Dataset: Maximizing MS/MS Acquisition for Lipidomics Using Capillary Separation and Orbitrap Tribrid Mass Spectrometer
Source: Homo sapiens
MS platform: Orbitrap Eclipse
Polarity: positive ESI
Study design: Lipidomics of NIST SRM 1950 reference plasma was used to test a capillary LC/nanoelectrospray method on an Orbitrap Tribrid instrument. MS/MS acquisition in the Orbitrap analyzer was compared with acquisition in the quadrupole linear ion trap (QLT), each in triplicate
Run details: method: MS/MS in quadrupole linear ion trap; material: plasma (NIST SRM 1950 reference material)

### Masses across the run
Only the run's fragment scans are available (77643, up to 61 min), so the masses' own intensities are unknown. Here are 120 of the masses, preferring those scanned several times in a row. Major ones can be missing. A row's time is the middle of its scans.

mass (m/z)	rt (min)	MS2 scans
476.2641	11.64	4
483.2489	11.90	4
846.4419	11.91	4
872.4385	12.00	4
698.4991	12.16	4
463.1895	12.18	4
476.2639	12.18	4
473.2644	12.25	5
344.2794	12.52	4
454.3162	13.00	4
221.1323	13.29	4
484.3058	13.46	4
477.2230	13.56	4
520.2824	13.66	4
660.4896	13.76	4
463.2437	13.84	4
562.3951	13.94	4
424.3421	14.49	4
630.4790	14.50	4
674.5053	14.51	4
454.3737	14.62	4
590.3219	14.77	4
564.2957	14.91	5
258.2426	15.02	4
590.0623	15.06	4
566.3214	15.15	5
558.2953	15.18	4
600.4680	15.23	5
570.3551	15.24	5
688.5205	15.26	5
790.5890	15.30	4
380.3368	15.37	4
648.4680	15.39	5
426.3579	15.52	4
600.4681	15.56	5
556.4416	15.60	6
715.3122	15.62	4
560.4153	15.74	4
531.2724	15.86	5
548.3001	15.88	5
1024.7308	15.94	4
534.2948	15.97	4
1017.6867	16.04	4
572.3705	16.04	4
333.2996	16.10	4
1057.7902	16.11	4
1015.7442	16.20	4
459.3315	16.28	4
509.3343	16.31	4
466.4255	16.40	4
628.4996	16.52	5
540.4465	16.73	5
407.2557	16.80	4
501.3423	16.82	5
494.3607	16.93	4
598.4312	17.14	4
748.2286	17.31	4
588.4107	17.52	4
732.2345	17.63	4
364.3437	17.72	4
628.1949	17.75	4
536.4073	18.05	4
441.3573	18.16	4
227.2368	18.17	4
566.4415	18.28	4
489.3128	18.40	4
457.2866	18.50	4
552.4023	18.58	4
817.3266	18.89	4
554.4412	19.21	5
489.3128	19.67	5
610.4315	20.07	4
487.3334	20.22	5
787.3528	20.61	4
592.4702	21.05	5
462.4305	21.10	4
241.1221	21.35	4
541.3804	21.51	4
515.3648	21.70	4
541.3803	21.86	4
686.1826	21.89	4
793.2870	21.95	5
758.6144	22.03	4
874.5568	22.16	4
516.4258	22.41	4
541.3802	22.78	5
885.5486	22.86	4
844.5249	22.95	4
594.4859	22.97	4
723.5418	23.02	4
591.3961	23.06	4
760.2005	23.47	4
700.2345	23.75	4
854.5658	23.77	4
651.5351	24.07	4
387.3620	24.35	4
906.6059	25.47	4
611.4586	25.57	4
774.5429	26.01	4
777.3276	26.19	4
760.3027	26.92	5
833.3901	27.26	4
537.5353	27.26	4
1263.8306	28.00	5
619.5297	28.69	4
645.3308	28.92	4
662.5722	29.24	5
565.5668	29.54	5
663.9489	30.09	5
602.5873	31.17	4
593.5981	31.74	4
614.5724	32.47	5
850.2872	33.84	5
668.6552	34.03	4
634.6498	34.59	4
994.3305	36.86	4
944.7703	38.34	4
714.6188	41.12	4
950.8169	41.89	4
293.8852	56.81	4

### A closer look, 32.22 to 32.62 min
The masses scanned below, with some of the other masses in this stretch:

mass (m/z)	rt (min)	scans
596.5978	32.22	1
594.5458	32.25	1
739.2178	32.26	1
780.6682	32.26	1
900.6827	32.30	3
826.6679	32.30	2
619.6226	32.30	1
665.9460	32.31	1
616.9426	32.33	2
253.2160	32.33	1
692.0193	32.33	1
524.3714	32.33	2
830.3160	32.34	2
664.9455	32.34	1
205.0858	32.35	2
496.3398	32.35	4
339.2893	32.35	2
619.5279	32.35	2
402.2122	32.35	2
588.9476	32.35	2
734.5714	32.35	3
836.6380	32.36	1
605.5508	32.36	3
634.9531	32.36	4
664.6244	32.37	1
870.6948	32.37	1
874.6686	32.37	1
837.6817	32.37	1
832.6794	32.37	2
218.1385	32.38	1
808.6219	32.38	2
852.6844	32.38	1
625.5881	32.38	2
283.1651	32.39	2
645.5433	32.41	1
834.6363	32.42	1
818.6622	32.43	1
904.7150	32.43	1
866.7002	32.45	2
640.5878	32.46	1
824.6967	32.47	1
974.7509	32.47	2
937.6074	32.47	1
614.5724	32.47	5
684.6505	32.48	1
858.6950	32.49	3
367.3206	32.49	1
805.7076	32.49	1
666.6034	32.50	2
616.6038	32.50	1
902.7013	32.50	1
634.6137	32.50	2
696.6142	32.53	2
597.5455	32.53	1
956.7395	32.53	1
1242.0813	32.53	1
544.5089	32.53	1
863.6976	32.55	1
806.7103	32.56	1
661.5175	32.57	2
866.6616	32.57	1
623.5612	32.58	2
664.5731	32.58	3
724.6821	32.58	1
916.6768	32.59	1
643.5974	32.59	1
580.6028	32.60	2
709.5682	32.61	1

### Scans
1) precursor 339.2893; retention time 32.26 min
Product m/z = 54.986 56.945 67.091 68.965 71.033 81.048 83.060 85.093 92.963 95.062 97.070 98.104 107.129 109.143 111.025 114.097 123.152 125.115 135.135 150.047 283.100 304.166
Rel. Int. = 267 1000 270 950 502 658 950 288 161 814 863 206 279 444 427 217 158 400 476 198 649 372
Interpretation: Formula: undetermined. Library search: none.

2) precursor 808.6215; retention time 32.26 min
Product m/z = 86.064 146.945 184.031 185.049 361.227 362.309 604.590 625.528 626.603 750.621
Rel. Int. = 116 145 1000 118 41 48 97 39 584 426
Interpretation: Ion formula probably C47H87NO7P+. This scan alone may not settle the call.

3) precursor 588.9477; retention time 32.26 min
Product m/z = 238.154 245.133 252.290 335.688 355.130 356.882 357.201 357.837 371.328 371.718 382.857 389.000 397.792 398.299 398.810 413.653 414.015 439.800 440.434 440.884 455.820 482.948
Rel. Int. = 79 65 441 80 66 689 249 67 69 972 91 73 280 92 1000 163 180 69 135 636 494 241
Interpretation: Reads as inorganic or metal-containing ion. Confidence 0.65.

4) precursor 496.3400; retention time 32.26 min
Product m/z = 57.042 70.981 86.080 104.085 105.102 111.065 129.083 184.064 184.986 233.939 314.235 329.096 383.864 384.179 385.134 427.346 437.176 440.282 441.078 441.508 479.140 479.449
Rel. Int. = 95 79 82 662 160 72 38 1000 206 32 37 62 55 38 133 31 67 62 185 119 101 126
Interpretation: Ion formula probably C24H51NO7P+. Some main peaks are unassigned, so the spectrum may be mixed.

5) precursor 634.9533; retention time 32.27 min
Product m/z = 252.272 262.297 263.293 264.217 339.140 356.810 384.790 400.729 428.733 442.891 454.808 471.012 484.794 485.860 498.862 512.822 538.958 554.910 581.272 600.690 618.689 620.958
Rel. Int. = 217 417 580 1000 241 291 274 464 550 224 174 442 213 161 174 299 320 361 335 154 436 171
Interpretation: Reads as inorganic or metal-containing ion. This scan alone may not settle the call. Confidence 0.78.

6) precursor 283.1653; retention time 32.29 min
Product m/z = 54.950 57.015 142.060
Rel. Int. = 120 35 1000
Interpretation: Ion formula probably C14H23N2O4+. This scan alone may not settle the call. Some main peaks are unassigned, so the spectrum may be mixed.

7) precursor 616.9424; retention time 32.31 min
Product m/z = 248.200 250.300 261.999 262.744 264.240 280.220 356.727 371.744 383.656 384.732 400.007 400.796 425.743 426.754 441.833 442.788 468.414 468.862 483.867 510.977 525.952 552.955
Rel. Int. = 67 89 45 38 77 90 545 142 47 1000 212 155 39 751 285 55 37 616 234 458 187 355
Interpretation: Reads as inorganic or metal-containing ion. Confidence 0.65.

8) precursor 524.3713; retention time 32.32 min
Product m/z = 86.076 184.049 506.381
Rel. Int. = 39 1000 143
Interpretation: Ion formula C26H55NO7P+; adduct and structure open. Confidence 0.97. Class: Glycerophospholipids.

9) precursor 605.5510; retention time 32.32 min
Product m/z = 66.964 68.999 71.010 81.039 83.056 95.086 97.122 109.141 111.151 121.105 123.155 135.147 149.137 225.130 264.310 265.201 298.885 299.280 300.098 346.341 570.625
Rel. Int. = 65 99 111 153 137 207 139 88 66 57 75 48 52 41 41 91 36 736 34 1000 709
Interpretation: Ion formula probably C39H73O4+.

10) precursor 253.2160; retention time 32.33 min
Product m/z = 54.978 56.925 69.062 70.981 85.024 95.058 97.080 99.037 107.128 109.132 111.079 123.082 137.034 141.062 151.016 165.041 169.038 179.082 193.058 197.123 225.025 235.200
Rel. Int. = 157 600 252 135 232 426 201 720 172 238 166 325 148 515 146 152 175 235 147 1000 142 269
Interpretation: Ion formula probably C16H29O2+. Some main peaks are unassigned, so the spectrum may be mixed.

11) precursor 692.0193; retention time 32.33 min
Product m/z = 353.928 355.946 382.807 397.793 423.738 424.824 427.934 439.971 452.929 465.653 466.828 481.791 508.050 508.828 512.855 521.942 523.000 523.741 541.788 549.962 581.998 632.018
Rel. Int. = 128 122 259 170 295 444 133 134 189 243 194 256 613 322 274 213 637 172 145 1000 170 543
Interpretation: Reads as inorganic or metal-containing ion. Confidence 0.65.

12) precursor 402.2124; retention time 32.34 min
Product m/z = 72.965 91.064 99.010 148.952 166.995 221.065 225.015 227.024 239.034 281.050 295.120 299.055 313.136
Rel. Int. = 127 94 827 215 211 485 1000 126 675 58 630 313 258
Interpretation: Reads as siloxane background ion. This scan alone may not settle the call. Confidence 0.93.

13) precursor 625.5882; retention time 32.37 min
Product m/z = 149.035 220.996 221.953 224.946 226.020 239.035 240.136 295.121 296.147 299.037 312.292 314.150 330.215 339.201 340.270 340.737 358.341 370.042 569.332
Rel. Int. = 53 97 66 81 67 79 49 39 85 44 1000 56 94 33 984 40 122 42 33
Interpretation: Ion formula probably C38H77N2O4+. This scan alone may not settle the call.

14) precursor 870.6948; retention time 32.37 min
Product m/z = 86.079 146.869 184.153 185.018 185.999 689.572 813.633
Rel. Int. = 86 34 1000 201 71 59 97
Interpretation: Ion formula probably C50H97NO8P+. Some main peaks are unassigned, so the spectrum may be mixed.

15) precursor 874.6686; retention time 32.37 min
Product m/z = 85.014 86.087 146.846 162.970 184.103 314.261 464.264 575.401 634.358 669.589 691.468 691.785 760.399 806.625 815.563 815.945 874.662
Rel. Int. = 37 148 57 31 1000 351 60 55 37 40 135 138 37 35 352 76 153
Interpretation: Ion formula probably C52H93NO7P+. This scan alone may not settle the call. Some main peaks are unassigned, so the spectrum may be mixed.

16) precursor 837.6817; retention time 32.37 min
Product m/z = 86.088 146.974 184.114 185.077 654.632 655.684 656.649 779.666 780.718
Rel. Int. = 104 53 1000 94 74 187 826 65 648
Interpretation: Ion formula probably C47H95N2NaO6P+. This scan alone may not settle the call.

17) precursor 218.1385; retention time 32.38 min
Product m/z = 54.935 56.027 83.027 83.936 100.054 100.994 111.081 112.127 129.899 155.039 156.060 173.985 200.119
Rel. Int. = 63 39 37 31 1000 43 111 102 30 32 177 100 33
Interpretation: Ion formula probably C10H20NO4+. Some main peaks are unassigned, so the spectrum may be mixed.

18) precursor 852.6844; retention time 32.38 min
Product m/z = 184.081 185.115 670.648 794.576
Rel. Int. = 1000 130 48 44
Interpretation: Ion formula probably C50H95NO7P+.

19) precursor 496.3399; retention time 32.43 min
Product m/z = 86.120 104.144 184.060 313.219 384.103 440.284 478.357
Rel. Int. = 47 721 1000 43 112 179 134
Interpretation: Ion formula probably C24H51NO7P+.

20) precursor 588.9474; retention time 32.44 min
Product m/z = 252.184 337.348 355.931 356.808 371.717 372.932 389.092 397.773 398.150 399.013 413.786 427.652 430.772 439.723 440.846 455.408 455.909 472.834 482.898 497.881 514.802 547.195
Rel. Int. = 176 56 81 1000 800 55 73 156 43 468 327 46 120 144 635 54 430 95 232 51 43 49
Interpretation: Reads as inorganic or metal-containing ion. Confidence 0.65.

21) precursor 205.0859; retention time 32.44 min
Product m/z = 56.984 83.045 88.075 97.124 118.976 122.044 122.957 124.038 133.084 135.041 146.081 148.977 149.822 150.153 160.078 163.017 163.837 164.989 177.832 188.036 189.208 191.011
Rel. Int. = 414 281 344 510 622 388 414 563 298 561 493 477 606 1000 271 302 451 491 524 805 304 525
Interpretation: Ion formula probably C12H13O3+. Some main peaks are unassigned, so the spectrum may be mixed.

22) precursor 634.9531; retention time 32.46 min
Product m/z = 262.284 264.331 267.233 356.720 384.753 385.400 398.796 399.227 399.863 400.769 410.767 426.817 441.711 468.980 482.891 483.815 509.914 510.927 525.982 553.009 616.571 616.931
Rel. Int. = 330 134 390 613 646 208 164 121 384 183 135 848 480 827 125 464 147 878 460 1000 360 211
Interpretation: Reads as inorganic or metal-containing ion. Confidence 0.65.

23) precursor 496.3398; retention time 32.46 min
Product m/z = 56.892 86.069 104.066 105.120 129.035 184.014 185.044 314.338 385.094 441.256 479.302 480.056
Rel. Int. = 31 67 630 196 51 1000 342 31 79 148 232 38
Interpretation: Ion formula probably C24H51NO7P+. This scan alone may not settle the call.

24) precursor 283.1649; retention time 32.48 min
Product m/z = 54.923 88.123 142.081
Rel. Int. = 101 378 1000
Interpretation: Ion formula probably C14H23N2O4+. This scan alone may not settle the call. Some main peaks are unassigned, so the spectrum may be mixed.

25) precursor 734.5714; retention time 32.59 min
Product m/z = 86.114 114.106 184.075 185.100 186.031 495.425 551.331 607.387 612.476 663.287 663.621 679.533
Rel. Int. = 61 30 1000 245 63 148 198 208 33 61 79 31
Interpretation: Ion formula probably C40H81NO8P+. Confidence 0.66.
Annotated peaks: m/z 184.075 C12H10NO+; m/z 186.031 C7H9NO3P+

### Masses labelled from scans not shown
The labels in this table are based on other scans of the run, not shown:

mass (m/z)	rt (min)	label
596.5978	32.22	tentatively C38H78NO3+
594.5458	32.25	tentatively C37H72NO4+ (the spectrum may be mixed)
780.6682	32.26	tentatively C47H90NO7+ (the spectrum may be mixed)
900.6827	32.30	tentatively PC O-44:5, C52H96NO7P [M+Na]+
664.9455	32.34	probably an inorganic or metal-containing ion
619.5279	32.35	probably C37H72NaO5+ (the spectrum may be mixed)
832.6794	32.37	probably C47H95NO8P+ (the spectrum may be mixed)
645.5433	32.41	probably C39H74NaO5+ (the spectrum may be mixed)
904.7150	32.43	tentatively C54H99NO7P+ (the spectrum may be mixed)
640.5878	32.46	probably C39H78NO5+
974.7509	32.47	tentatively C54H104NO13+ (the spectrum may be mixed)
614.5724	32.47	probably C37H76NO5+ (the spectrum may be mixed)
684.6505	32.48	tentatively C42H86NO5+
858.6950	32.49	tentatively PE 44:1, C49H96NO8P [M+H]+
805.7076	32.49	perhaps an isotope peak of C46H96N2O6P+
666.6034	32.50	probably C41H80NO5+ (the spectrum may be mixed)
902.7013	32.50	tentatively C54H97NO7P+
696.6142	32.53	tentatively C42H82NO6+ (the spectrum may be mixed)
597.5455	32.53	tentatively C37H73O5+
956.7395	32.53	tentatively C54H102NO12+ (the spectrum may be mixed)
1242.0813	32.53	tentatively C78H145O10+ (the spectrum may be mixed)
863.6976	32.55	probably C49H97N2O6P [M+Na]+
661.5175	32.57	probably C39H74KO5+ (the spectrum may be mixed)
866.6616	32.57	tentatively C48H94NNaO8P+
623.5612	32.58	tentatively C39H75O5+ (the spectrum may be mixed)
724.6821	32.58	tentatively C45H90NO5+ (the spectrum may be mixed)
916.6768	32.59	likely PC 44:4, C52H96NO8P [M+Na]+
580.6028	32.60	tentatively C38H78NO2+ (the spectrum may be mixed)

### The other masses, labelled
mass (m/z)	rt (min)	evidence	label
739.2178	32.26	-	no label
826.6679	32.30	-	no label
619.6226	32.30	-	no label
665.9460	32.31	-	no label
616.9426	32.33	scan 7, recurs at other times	probably an inorganic or metal-containing ion (perhaps background, or a peak's tail)
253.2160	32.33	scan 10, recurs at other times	tentatively C16H29O2+ (the spectrum may be mixed) (perhaps background, or a peak's tail)
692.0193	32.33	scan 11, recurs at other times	probably an inorganic or metal-containing ion (perhaps background, or a peak's tail)
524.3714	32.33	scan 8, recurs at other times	C26H55NO7P+ (perhaps background, or a peak's tail)
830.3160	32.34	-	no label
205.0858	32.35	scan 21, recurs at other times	tentatively C12H13O3+ (the spectrum may be mixed) (perhaps background, or a peak's tail)
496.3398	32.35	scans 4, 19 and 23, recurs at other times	tentatively C24H51NO7P+ (the spectrum may be mixed) (perhaps background, or a peak's tail)
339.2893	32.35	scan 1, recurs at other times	no label (perhaps background, or a peak's tail)
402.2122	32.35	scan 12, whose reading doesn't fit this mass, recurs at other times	no label (perhaps background, or a peak's tail)
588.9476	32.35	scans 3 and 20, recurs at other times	probably an inorganic or metal-containing ion (perhaps background, or a peak's tail)
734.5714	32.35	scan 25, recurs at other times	tentatively C40H81NO8P+ (perhaps background, or a peak's tail)
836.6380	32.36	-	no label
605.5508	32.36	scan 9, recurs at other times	tentatively C39H73O4+ (perhaps background, or a peak's tail)
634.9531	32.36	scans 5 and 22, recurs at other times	probably an inorganic or metal-containing ion (perhaps background, or a peak's tail)
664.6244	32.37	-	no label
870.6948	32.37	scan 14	tentatively C50H97NO8P+ (the spectrum may be mixed)
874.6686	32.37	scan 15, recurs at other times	tentatively C52H93NO7P+ (the spectrum may be mixed) (perhaps background, or a peak's tail)
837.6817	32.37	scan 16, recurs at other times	tentatively C47H95N2NaO6P+ (perhaps background, or a peak's tail)
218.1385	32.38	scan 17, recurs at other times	tentatively C10H20NO4+ (the spectrum may be mixed) (perhaps background, or a peak's tail)
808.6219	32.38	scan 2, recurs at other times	tentatively C47H87NO7P+ (perhaps background, or a peak's tail)
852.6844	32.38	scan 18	tentatively C50H95NO7P+
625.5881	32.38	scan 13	tentatively C38H77N2O4+
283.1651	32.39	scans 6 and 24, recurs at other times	tentatively C14H23N2O4+ (the spectrum may be mixed) (perhaps background, or a peak's tail)
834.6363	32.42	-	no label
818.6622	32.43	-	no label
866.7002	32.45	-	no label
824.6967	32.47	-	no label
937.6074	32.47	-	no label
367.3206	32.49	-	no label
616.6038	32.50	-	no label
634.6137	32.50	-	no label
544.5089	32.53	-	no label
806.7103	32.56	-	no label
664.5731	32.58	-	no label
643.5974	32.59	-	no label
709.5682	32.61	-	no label